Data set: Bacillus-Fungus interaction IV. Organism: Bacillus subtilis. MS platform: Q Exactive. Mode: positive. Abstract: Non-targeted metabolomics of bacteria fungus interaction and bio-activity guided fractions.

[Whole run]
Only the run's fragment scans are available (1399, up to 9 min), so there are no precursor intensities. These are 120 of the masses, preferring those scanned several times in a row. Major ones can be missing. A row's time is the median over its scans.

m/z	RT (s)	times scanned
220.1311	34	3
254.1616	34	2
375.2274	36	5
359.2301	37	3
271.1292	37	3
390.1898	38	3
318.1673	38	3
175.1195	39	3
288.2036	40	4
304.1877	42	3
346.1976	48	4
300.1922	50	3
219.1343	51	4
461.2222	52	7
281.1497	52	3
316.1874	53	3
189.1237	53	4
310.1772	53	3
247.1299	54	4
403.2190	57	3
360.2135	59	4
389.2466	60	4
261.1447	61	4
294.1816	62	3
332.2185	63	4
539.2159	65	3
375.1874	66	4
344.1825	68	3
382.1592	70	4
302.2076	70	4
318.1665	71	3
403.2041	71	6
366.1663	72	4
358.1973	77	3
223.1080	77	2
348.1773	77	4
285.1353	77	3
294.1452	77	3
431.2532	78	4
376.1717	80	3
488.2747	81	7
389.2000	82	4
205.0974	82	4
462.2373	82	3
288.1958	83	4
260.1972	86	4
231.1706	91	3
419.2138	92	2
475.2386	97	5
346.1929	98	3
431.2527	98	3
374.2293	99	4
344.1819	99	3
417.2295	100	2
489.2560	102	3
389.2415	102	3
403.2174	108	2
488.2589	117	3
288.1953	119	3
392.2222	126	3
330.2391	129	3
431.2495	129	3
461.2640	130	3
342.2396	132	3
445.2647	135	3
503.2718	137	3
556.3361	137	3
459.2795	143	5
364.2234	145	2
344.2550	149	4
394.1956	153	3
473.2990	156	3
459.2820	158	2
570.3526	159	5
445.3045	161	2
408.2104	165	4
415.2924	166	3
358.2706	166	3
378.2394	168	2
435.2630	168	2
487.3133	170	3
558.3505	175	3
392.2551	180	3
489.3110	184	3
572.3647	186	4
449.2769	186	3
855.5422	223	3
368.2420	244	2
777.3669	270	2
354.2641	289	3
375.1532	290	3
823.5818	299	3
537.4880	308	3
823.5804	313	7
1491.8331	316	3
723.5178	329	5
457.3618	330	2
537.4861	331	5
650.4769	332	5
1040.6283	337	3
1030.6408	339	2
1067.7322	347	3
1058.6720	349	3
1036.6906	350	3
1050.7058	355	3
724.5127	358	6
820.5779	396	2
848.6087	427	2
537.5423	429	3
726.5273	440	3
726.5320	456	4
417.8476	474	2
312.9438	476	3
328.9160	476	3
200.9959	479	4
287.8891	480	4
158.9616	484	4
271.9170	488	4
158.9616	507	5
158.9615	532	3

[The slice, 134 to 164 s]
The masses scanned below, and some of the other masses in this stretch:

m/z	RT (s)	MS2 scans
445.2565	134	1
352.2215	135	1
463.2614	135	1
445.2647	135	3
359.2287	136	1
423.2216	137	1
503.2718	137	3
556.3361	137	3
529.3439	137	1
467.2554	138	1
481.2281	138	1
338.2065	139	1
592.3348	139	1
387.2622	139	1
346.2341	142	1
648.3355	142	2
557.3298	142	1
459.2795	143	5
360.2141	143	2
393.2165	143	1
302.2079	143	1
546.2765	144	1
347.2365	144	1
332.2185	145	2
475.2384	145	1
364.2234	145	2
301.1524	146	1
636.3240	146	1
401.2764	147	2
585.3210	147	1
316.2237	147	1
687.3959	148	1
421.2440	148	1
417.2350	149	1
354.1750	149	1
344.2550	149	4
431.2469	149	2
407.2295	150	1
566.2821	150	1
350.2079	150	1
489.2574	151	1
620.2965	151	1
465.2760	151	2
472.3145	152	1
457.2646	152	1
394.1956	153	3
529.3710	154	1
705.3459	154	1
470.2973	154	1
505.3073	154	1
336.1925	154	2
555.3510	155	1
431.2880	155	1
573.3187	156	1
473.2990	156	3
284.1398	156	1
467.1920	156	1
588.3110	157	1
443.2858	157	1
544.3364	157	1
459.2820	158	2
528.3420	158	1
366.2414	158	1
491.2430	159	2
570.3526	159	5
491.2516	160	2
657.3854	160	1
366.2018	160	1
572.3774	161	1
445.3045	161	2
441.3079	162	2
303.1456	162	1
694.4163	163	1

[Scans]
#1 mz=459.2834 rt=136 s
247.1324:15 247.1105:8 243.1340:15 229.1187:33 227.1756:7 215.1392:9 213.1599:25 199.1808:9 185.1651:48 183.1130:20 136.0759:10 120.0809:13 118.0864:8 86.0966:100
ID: C21H39N4O7+; most likely C21H38N4O7 as [M+H]+. No structure assigned.
Assigned peaks: 247.1324: C15H19O3+ | 243.1340: C11H19N2O4+ | 229.1187: C10H17N2O4+ | 227.1756: C12H23N2O2+ | 215.1392: C10H19N2O3+ | 213.1599: C11H21N2O2+ | 199.1808: C11H23N2O+ | 185.1651: C10H21N2O+ | 183.1130: C9H15N2O2+ | 136.0759: C8H10NO+ | 120.0809: C8H10N+ | 118.0864: C5H12NO2+ | 86.0966: C5H12N+

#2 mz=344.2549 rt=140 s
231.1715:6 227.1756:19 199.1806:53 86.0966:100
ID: C17H34N3O4+; most likely C17H33N3O4 as [M+H]+. No structure assigned.
Assigned peaks: 231.1715: C11H23N2O3+ | 227.1756: C12H23N2O2+ | 199.1806: C11H23N2O+ | 86.0966: C5H12N+
Possible structures for C17H33N3O4 [M+H]+ (probability): Ile-Ile-Val, CCC(C)C(N)C(=O)NC(C(=O)NC(C(=O)O)C(C)C)C(C)CC (0.18) | Leu-Ile-Val, CCC(C)C(NC(=O)C(N)CC(C)C)C(=O)NC(C(=O)O)C(C)C (0.07) | Ile-Leu-Val, CCC(C)C(N)C(=O)NC(CC(C)C)C(=O)NC(C(=O)O)C(C)C (0.07) | Leu-Leu-Val, CC(C)CC(N)C(=O)NC(CC(C)C)C(=O)NC(C(=O)O)C(C)C (0.05) | not listed (0.63)

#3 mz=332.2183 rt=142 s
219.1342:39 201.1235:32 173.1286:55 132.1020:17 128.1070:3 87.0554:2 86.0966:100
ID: C15H30N3O5+; most likely C15H29N3O5 as [M+H]+. No structure assigned.
Assigned peaks: 219.1342: C9H19N2O4+ | 201.1235: C9H17N2O3+ | 173.1286: C8H17N2O2+ | 132.1020: C6H14NO2+ | 86.0966: C5H12N+
Possible structures for C15H29N3O5 [M+H]+ (probability): Ile-Ser-Ile, CCC(C)C(N)C(=O)NC(CO)C(=O)NC(C(=O)O)C(C)CC (0.11) | Leu-Ser-Leu, CC(C)CC(N)C(=O)NC(CO)C(=O)NC(CC(C)C)C(=O)O (0.06) | Ile-Ser-Leu, CCC(C)C(N)C(=O)NC(CO)C(=O)NC(CC(C)C)C(=O)O (0.04) | Leu-Ser-Ile, CCC(C)C(NC(=O)C(CO)NC(=O)C(N)CC(C)C)C(=O)O (0.04) | not listed (0.75)

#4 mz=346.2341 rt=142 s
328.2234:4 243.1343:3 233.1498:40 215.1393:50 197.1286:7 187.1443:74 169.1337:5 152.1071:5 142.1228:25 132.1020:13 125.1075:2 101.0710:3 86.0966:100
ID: C16H32N3O5+; most likely C16H31N3O5 as [M+H]+. No structure assigned. Class: Polypeptides.
Assigned peaks: 328.2234: C16H30N3O4+ loss of H2O | 233.1498: C10H21N2O4+ | 215.1393: C10H19N2O3+ | 197.1286: C10H17N2O2+ | 187.1443: C9H19N2O2+ | 169.1337: C9H17N2O+ | 152.1071: C9H14NO+ | 142.1228: C8H16NO+ | 132.1020: C6H14NO2+ | 86.0966: C5H12N+
Possible structures for C16H31N3O5 [M+H]+ (probability): Thr-Ile-Ile, CCC(C)C(NC(=O)C(NC(=O)C(N)C(C)O)C(C)CC)C(=O)O (0.13) | Thr-Ile-Leu, CCC(C)C(NC(=O)C(N)C(C)O)C(=O)NC(CC(C)C)C(=O)O (0.07) | Thr-Leu-Ile, CCC(C)C(NC(=O)C(CC(C)C)NC(=O)C(N)C(C)O)C(=O)O (0.05) | not listed (0.75)

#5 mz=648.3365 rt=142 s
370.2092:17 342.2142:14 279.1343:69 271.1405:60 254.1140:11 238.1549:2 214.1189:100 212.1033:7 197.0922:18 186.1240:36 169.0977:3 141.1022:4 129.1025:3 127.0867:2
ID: C30H46N7O9+; most likely C30H45N7O9 as [M+H]+. No structure assigned. Class: Polypeptides.
Assigned peaks: 271.1405: C11H19N4O4+ | 214.1189: C9H16N3O3+ | 212.1033: C9H14N3O3+ | 197.0922: C9H13N2O3+ | 186.1240: C8H16N3O2+
Possible structures for C30H45N7O9 [M+H]+ (probability): CC(C)C(NC(=O)C(N)CC(N)=O)C(=O)NCC(=O)NC(C(=O)N1CCCC1C(=O)NC(Cc1ccc(O)cc1)C(=O)O)C(C)C (in silico) (0.22) | not listed (0.78)

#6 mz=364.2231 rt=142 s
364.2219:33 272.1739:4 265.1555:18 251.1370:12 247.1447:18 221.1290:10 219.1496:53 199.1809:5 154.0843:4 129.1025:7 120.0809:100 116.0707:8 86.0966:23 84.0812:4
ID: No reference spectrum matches. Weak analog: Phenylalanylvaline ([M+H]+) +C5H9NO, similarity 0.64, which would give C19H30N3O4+. Candidate ion formulas, none certain: C19H30N3O4+, score 0.45. Fragments with one fitting formula: 129.1025 C6H13N2O+, 120.0809 C8H10N+, 116.0707 C5H10NO2+, 86.0966 C5H12N+. Possible markers: 120.0809 (phenylalanine immonium), 86.0966 (leucine or isoleucine immonium).

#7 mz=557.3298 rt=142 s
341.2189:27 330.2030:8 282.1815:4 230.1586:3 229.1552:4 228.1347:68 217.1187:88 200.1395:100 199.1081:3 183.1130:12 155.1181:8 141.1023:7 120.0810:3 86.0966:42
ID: C25H45N6O8+; most likely C25H44N6O8 as [M+H]+. No structure assigned.
Assigned peaks: 330.2030: C15H28N3O5+ | 228.1347: C10H18N3O3+ | 217.1187: C9H17N2O4+ | 200.1395: C9H18N3O2+ | 183.1130: C9H15N2O2+ | 155.1181: C8H15N2O+ | 141.1023: C7H13N2O+ | 86.0966: C5H12N+

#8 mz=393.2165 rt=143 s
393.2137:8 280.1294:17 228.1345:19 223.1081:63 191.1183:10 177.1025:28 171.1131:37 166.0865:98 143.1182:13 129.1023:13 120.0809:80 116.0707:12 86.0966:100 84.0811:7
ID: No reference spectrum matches. Candidate ion formulas, none certain: C24H29N2O3+, score 0.37. Fragments with one fitting formula: 171.1131 C8H15N2O2+, 143.1182 C7H15N2O+, 129.1023 C6H13N2O+, 120.0809 C8H10N+, 116.0707 C5H10NO2+, 86.0966 C5H12N+, 84.0811 C5H10N+. Possible markers: 120.0809 (phenylalanine immonium), 86.0966 (leucine or isoleucine immonium).

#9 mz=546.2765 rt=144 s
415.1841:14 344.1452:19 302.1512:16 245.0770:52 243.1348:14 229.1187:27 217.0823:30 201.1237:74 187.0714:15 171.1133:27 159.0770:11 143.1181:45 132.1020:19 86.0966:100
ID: C23H40N5O10+; most likely C23H39N5O10 as [M+H]+. No structure assigned.
Assigned peaks: 344.1452: C14H22N3O7+ | 302.1512: C18H22O4+• | 245.0770: C9H13N2O6+ | 243.1348: C11H19N2O4+ | 229.1187: C10H17N2O4+ | 217.0823: C8H13N2O5+ | 201.1237: C9H17N2O3+ | 187.0714: C7H11N2O4+ | 171.1133: C8H15N2O2+ | 159.0770: C6H11N2O3+ | 143.1181: C7H15N2O+ | 132.1020: C6H14NO2+ | 86.0966: C5H12N+

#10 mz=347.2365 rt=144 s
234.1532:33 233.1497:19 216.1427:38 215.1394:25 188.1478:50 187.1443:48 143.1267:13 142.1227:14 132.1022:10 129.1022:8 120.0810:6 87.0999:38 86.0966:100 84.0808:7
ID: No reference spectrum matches. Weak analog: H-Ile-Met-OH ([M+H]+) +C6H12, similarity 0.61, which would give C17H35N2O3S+. Candidate ion formulas, none certain: C17H35N2O3S+, score 0.33. Fragments with one fitting formula: 142.1227 C8H16NO+, 132.1022 C6H14NO2+, 120.0810 C8H10N+, 86.0966 C5H12N+, 84.0808 C5H10N+. Possible markers: 86.0966 (leucine or isoleucine immonium).

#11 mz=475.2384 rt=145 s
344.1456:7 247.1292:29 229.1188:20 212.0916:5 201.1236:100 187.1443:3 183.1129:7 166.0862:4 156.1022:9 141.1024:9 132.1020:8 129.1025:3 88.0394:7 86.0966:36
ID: C20H35N4O9+; most likely C20H34N4O9 as [M+H]+. No structure assigned. Class: Polypeptides.
Assigned peaks: 344.1456: C14H22N3O7+ | 247.1292: C10H19N2O5+ | 229.1188: C10H17N2O4+ | 212.0916: C10H14NO4+ | 201.1236: C9H17N2O3+ | 183.1129: C9H15N2O2+ | 156.1022: C8H14NO2+ | 141.1024: C7H13N2O+ | 132.1020: C6H14NO2+ | 88.0394: C3H6NO2+ | 86.0966: C5H12N+

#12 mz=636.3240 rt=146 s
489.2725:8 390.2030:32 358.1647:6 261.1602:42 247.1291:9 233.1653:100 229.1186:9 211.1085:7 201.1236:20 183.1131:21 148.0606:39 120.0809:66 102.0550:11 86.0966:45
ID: C30H46N5O10+; most likely C30H45N5O10 as [M+H]+. No structure assigned.
Assigned peaks: 390.2030: C20H28N3O5+ | 358.1647: C20H24NO5+ | 261.1602: C15H21N2O2+ | 247.1291: C10H19N2O5+ | 233.1653: C14H21N2O+ | 229.1186: C10H17N2O4+ | 211.1085: C10H15N2O3+ | 201.1236: C9H17N2O3+ | 183.1131: C9H15N2O2+ | 148.0606: C5H10NO4+ | 120.0809: C8H10N+ | 102.0550: C4H8NO2+ | 86.0966: C5H12N+
Possible structures for C30H45N5O10 [M+H]+ (probability): CC(C)CC(NC(=O)C(N)Cc1ccccc1)C(=O)NC(CCC(=O)O)C(=O)NC(CCC(=O)O)C(=O)NC(C(=O)O)C(C)C (0.11) | CC(C)CC(NC(=O)C(N)Cc1ccccc1)C(=O)NC(CCC(=O)O)C(=O)NC(C(=O)NC(CCC(=O)O)C(=O)O)C(C)C (in silico) (0.09) | CCC(C)C(NC(=O)C(N)Cc1ccccc1)C(=O)NC(CCC(=O)O)C(=O)NC(C(=O)NC(CCC(=O)O)C(=O)O)C(C)C (in silico) (0.05) | not listed (0.75)

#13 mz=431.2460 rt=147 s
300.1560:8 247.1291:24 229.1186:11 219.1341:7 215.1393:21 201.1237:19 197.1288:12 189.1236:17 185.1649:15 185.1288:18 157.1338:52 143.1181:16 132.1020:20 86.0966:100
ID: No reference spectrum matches. Formula: undetermined. Fragments with one fitting formula: 157.1338 C8H17N2O+, 143.1181 C7H15N2O+, 132.1020 C6H14NO2+, 86.0966 C5H12N+. Possible markers: 86.0966 (leucine or isoleucine immonium).

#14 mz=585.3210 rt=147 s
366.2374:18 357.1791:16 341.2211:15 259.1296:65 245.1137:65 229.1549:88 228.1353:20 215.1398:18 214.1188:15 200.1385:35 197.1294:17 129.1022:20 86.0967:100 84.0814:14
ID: C26H45N6O9+; most likely C26H44N6O9 as [M+H]+. No structure assigned. Class: Polypeptides.
Assigned peaks: 229.1549: C11H21N2O3+ | 228.1353: C10H18N3O3+ | 215.1398: C10H19N2O3+ | 214.1188: C9H16N3O3+ | 197.1294: C10H17N2O2+ | 129.1022: C6H13N2O+ | 86.0967: C5H12N+ | 84.0814: C5H10N+

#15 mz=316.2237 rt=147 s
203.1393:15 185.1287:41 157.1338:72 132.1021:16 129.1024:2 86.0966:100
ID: C15H30N3O4+; most likely C15H29N3O4 as [M+H]+. No structure assigned.
Assigned peaks: 203.1393: C9H19N2O3+ | 185.1287: C9H17N2O2+ | 157.1338: C8H17N2O+ | 132.1021: C6H14NO2+ | 86.0966: C5H12N+
Possible structures for C15H29N3O4 [M+H]+ (probability): Leu-Ala-Leu, CC(C)CC(N)C(=O)NC(C)C(=O)NC(CC(C)C)C(=O)O (0.13) | not listed (0.87)

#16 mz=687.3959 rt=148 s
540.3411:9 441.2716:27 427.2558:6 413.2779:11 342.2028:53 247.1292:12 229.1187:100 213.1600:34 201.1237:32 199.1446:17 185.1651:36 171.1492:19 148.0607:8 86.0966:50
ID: C31H55N6O11+; most likely C31H54N6O11 as [M+H]+. No structure assigned.
Assigned peaks: 342.2028: C16H28N3O5+ | 229.1187: C10H17N2O4+ | 213.1600: C11H21N2O2+ | 201.1237: C9H17N2O3+ | 199.1446: C10H19N2O2+ | 185.1651: C10H21N2O+ | 171.1492: C9H19N2O+ | 148.0607: C5H10NO4+ | 86.0966: C5H12N+

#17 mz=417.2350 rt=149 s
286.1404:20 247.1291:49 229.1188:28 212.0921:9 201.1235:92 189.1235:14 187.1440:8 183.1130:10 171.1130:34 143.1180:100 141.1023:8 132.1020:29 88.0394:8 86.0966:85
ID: C18H33N4O7+; most likely C18H32N4O7 as [M+H]+. No structure assigned.
Assigned peaks: 286.1404: C12H20N3O5+ | 247.1291: C10H19N2O5+ | 229.1188: C10H17N2O4+ | 212.0921: C10H14NO4+ | 201.1235: C9H17N2O3+ | 189.1235: C8H17N2O3+ | 187.1440: C9H19N2O2+ | 183.1130: C9H15N2O2+ | 171.1130: C8H15N2O2+ | 143.1180: C7H15N2O+ | 141.1023: C7H13N2O+ | 132.1020: C6H14NO2+ | 88.0394: C3H6NO2+ | 86.0966: C5H12N+

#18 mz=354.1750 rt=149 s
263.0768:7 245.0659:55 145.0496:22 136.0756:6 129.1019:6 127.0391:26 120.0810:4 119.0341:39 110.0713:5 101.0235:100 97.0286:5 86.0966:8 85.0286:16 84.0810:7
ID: C14H28NO9+; most likely C14H24O9 as [M+NH4]+. No structure assigned. Class: Saccharolipids.
Assigned peaks: 145.0496: C6H9O4+ | 127.0391: C6H7O3+ | 119.0341: C4H7O4+ | 101.0235: C4H5O3+ | 97.0286: C5H5O2+ | 85.0286: C4H5O2+

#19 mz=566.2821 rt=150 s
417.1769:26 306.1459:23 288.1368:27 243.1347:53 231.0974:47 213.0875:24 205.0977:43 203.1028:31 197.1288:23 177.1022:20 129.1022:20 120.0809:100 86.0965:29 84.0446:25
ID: C26H40N5O9+; most likely C26H39N5O9 as [M+H]+. No structure assigned. Class: Polypeptides.
Assigned peaks: 417.1769: C20H25N4O6+ | 306.1459: C15H20N3O4+ | 243.1347: C11H19N2O4+ | 231.0974: C9H15N2O5+ | 213.0875: C9H13N2O4+ | 205.0977: C11H13N2O2+ | 203.1028: C8H15N2O4+ | 197.1288: C10H17N2O2+ | 177.1022: C10H13N2O+ | 129.1022: C6H13N2O+ | 120.0809: C8H10N+ | 86.0965: C5H12N+ | 84.0446: C4H6NO+

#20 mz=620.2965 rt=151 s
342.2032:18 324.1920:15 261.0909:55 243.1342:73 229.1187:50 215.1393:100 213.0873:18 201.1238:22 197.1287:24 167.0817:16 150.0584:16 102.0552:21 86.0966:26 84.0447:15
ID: C26H46N5O10S+; most likely C26H45N5O10S as [M+H]+. No structure assigned. Class: Carboxylic acids and derivatives.
Assigned peaks: 342.2032: C16H28N3O5+ | 324.1920: C16H26N3O4+ | 243.1342: C11H19N2O4+ | 229.1187: C10H17N2O4+ | 215.1393: C10H19N2O3+ | 213.0873: C9H13N2O4+ | 201.1238: C9H17N2O3+ | 197.1287: C10H17N2O2+ | 167.0817: C8H11N2O2+ | 150.0584: C5H12NO2S+ | 102.0552: C4H8NO2+ | 86.0966: C5H12N+ | 84.0447: C4H6NO+

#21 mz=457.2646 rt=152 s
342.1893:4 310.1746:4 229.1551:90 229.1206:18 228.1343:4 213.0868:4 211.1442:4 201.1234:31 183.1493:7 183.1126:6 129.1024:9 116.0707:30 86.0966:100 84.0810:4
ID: C21H37N4O7+; most likely C21H36N4O7 as [M+H]+. No structure assigned. Class: Polypeptides.
Assigned peaks: 229.1551: C11H21N2O3+ | 229.1206: C13H15N3O+• | 228.1343: C10H18N3O3+ | 201.1234: C9H17N2O3+ | 183.1493: C10H19N2O+ | 183.1126: C9H15N2O2+ | 129.1024: C6H13N2O+ | 116.0707: C5H10NO2+ | 86.0966: C5H12N+ | 84.0810: C5H10N+

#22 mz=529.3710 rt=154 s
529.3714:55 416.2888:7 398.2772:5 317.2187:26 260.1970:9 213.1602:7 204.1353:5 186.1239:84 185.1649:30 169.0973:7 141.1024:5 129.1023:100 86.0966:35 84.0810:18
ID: C25H49N6O6+; most likely C25H48N6O6 as [M+H]+. No structure assigned. Class: Carboxylic acids and derivatives.
Assigned peaks: 529.3714: C25H49N6O6+ (precursor) | 398.2772: C19H36N5O4+ | 317.2187: C14H29N4O4+ | 260.1970: C12H26N3O3+ | 213.1602: C11H21N2O2+ | 204.1353: C8H18N3O3+ | 186.1239: C8H16N3O2+ | 185.1649: C10H21N2O+ | 169.0973: C8H13N2O2+ | 141.1024: C7H13N2O+ | 129.1023: C6H13N2O+ | 86.0966: C5H12N+ | 84.0810: C5H10N+

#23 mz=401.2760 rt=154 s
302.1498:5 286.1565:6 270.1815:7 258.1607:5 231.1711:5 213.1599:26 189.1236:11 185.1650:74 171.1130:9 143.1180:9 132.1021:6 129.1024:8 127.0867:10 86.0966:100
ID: C19H37N4O5+; most likely C19H36N4O5 as [M+H]+. No structure assigned. Class: Polypeptides.
Assigned peaks: 270.1815: C13H24N3O3+ | 231.1711: C11H23N2O3+ | 213.1599: C11H21N2O2+ | 189.1236: C8H17N2O3+ | 185.1650: C10H21N2O+ | 171.1130: C8H15N2O2+ | 143.1180: C7H15N2O+ | 132.1021: C6H14NO2+ | 129.1024: C6H13N2O+ | 127.0867: C6H11N2O+ | 86.0966: C5H12N+

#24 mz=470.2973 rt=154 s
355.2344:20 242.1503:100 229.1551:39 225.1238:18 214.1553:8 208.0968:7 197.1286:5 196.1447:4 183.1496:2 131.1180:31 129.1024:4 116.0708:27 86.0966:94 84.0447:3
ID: C22H40N5O6+; most likely C22H39N5O6 as [M+H]+. No structure assigned.
Assigned peaks: 355.2344: C17H31N4O4+ | 242.1503: C11H20N3O3+ | 229.1551: C11H21N2O3+ | 225.1238: C11H17N2O3+ | 214.1553: C10H20N3O2+ | 208.0968: C11H14NO3+ | 197.1286: C10H17N2O2+ | 131.1180: C6H15N2O+ | 129.1024: C6H13N2O+ | 116.0708: C5H10NO2+ | 86.0966: C5H12N+
Possible structures for C22H39N5O6 [M+H]+ (probability): CC(C)CC(N)C(=O)NC(CCC(N)=O)C(=O)NC(CC(C)C)C(=O)N1CCCC1C(=O)O (in silico) (0.06) | CCC(C)C(NC(=O)C(CCC(N)=O)NC(=O)C(N)CC(C)C)C(=O)N1CCCC1C(=O)O (in silico) (0.04) | not listed (0.90)

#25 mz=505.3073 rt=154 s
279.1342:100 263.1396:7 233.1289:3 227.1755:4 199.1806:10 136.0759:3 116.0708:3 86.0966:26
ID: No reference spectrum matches. Candidate ion formulas, none certain: C31H41N2O4+, score 0.67. Top candidate: [M+H]+ of C31H40N2O4. If C31H41N2O4+: peaks explained: 279.1342 C14H19N2O4+, 263.1396 C14H19N2O3+, 227.1755 C12H23N2O2+, 199.1806 C11H23N2O+, 86.0966 C5H12N+.

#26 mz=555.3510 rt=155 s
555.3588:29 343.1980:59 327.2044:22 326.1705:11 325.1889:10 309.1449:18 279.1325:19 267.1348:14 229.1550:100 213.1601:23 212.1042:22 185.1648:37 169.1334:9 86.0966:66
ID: C26H47N6O7+; most likely C26H46N6O7 as [M+H]+. No structure assigned. Class: Polypeptides.
Assigned peaks: 343.1980: C15H27N4O5+ | 326.1705: C15H24N3O5+ | 309.1449: C15H21N2O5+ | 229.1550: C11H21N2O3+ | 213.1601: C11H21N2O2+ | 185.1648: C10H21N2O+ | 169.1334: C9H17N2O+ | 86.0966: C5H12N+

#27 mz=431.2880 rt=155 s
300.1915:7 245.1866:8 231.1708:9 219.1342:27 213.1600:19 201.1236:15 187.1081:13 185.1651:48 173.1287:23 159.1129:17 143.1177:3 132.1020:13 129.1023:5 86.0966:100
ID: C20H39N4O6+; most likely C20H38N4O6 as [M+H]+. No structure assigned. Class: Polypeptides.
Assigned peaks: 300.1915: C14H26N3O4+ | 245.1866: C12H25N2O3+ | 231.1708: C11H23N2O3+ | 219.1342: C9H19N2O4+ | 213.1600: C11H21N2O2+ | 201.1236: C9H17N2O3+ | 187.1081: C8H15N2O3+ | 185.1651: C10H21N2O+ | 173.1287: C8H17N2O2+ | 159.1129: C7H15N2O2+ | 132.1020: C6H14NO2+ | 129.1023: C6H13N2O+ | 86.0966: C5H12N+

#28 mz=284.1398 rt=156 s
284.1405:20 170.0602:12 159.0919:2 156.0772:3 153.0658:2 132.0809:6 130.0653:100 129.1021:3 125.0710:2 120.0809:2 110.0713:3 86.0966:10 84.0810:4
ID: Putatively cyclo(L-Trp-L-Pro) (C16H17N3O2, [M+H]+): N12CCCC1C(=O)NC(Cc1c[nH]c3ccccc13)C2=O. (Carboxylic acids and derivatives).
Assigned peaks: 284.1405: C16H18N3O2+ (precursor) | 170.0602: C11H8NO+ | 159.0919: C10H11N2+ tryptophan immonium | 153.0658: C7H9N2O2+ | 132.0809: C9H10N+ | 130.0653: C9H8N+ indolylmethyl (quinolinium) | 125.0710: C6H9N2O+

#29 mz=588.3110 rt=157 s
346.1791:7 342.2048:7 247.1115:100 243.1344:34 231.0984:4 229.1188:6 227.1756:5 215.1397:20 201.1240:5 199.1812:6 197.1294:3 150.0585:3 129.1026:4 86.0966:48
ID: C26H46N5O8S+; most likely C26H45N5O8S as [M+H]+. No structure assigned.
Assigned peaks: 342.2048: C13H32N3O5S+ | 243.1344: C11H19N2O4+ | 229.1188: C10H17N2O4+ | 227.1756: C12H23N2O2+ | 215.1397: C10H19N2O3+ | 201.1240: C9H17N2O3+ | 199.1812: C11H23N2O+ | 86.0966: C5H12N+

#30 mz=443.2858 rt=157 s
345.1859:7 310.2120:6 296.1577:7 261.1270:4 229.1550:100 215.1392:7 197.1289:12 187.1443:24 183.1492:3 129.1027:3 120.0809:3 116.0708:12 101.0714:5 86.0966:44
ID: C21H39N4O6+; most likely C21H38N4O6 as [M+H]+. No structure assigned.
Assigned peaks: 310.2120: C16H28N3O3+ | 229.1550: C11H21N2O3+ | 215.1392: C10H19N2O3+ | 197.1289: C10H17N2O2+ | 187.1443: C9H19N2O2+ | 116.0708: C5H10NO2+ | 101.0714: C4H9N2O+ | 86.0966: C5H12N+

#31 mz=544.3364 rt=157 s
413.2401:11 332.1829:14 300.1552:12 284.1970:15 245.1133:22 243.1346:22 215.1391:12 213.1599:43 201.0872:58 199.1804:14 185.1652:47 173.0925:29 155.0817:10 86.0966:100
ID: C25H46N5O8+; most likely C25H45N5O8 as [M+H]+. No structure assigned.
Assigned peaks: 413.2401: C19H33N4O6+ | 332.1829: C14H26N3O6+ | 300.1552: C13H22N3O5+ | 284.1970: C14H26N3O3+ | 245.1133: C10H17N2O5+ | 243.1346: C11H19N2O4+ | 215.1391: C10H19N2O3+ | 213.1599: C11H21N2O2+ | 201.0872: C8H13N2O4+ | 199.1804: C11H23N2O+ | 185.1652: C10H21N2O+ | 173.0925: C7H13N2O3+ | 155.0817: C7H11N2O2+ | 86.0966: C5H12N+

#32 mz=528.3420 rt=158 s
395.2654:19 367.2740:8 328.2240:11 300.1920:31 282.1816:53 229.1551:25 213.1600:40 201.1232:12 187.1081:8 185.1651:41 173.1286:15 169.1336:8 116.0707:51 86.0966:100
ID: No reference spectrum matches. Formula: undetermined. Fragments with one fitting formula: 116.0707 C5H10NO2+, 86.0966 C5H12N+. Possible markers: 86.0966 (leucine or isoleucine immonium).

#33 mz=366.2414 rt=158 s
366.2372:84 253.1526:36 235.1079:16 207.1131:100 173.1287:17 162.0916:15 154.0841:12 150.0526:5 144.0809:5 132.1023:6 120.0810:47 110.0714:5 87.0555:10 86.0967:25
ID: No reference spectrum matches. Formula: undetermined. Fragments with one fitting formula: 173.1287 C8H17N2O2+, 144.0809 C10H10N+, 132.1023 C6H14NO2+, 120.0810 C8H10N+, 110.0714 C5H8N3+, 87.0555 C3H7N2O+, 86.0967 C5H12N+. Possible markers: 120.0810 (phenylalanine immonium), 86.0967 (leucine or isoleucine immonium).

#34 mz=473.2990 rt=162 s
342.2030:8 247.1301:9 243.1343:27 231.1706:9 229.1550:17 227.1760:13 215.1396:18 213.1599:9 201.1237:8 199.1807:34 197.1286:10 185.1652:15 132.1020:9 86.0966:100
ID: C22H41N4O7+; most likely C22H40N4O7 as [M+H]+. No structure assigned.
Assigned peaks: 342.2030: C16H28N3O5+ | 247.1301: C10H19N2O5+ | 243.1343: C11H19N2O4+ | 231.1706: C11H23N2O3+ | 229.1550: C11H21N2O3+ | 227.1760: C12H23N2O2+ | 215.1396: C10H19N2O3+ | 213.1599: C11H21N2O2+ | 201.1237: C9H17N2O3+ | 199.1807: C11H23N2O+ | 197.1286: C10H17N2O2+ | 185.1652: C10H21N2O+ | 132.1020: C6H14NO2+ | 86.0966: C5H12N+

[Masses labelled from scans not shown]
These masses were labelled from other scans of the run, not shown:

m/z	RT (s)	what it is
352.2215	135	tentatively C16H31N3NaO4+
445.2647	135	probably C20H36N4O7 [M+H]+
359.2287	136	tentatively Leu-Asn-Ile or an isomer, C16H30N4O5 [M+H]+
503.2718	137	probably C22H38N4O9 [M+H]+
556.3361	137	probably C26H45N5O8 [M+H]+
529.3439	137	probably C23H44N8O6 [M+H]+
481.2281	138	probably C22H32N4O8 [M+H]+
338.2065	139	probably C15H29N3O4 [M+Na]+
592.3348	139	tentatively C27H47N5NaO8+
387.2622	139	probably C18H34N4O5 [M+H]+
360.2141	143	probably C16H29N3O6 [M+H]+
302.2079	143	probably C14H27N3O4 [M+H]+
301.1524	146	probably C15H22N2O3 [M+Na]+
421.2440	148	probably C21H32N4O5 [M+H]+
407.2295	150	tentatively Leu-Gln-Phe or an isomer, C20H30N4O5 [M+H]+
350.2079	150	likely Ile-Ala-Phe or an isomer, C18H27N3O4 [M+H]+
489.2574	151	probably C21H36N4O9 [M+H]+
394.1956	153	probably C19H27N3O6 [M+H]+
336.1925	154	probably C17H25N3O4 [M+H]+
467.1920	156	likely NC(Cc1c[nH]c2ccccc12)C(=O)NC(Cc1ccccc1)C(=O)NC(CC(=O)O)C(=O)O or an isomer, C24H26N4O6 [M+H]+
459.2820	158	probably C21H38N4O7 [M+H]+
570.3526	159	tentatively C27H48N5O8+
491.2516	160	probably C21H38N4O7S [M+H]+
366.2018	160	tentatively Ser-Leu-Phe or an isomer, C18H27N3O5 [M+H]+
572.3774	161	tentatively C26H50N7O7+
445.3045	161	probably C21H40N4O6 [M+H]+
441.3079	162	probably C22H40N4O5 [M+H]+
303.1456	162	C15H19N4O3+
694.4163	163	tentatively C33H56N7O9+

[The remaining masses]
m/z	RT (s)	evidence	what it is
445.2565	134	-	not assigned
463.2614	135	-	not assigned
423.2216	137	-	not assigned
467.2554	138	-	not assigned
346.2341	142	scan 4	probably C16H31N3O5 [M+H]+
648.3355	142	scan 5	probably C30H45N7O9 [M+H]+
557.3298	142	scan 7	probably C25H44N6O8 [M+H]+
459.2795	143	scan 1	probably C21H38N4O7 [M+H]+
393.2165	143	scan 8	not assigned
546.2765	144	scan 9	probably C23H39N5O10 [M+H]+
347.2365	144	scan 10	not assigned
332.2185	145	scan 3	probably C15H29N3O5 [M+H]+
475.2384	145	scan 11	probably C20H34N4O9 [M+H]+
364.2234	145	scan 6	not assigned
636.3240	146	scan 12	probably C30H45N5O10 [M+H]+
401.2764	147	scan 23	probably C19H36N4O5 [M+H]+
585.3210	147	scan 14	probably C26H44N6O9 [M+H]+
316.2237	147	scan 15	probably C15H29N3O4 [M+H]+
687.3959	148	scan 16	probably C31H54N6O11 [M+H]+
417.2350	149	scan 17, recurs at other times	probably C18H32N4O7 [M+H]+ (perhaps background, or a peak's tail)
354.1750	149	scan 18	probably C14H24O9 [M+NH4]+
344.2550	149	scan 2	probably C17H33N3O4 [M+H]+
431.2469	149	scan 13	not assigned
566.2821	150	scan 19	probably C26H39N5O9 [M+H]+
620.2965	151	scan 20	probably C26H45N5O10S [M+H]+
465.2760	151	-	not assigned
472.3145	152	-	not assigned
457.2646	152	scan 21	probably C21H36N4O7 [M+H]+
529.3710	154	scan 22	probably C25H48N6O6 [M+H]+
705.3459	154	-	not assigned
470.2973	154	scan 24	probably C22H39N5O6 [M+H]+
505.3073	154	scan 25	not assigned
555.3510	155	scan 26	probably C26H46N6O7 [M+H]+
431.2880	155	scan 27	probably C20H38N4O6 [M+H]+
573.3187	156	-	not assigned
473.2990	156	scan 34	probably C22H40N4O7 [M+H]+
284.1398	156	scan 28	putatively cyclo(L-Trp-L-Pro), C16H17N3O2 [M+H]+
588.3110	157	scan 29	probably C26H45N5O8S [M+H]+
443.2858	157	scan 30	probably C21H38N4O6 [M+H]+
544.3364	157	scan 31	probably C25H45N5O8 [M+H]+
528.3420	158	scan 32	not assigned
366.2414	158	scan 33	not assigned
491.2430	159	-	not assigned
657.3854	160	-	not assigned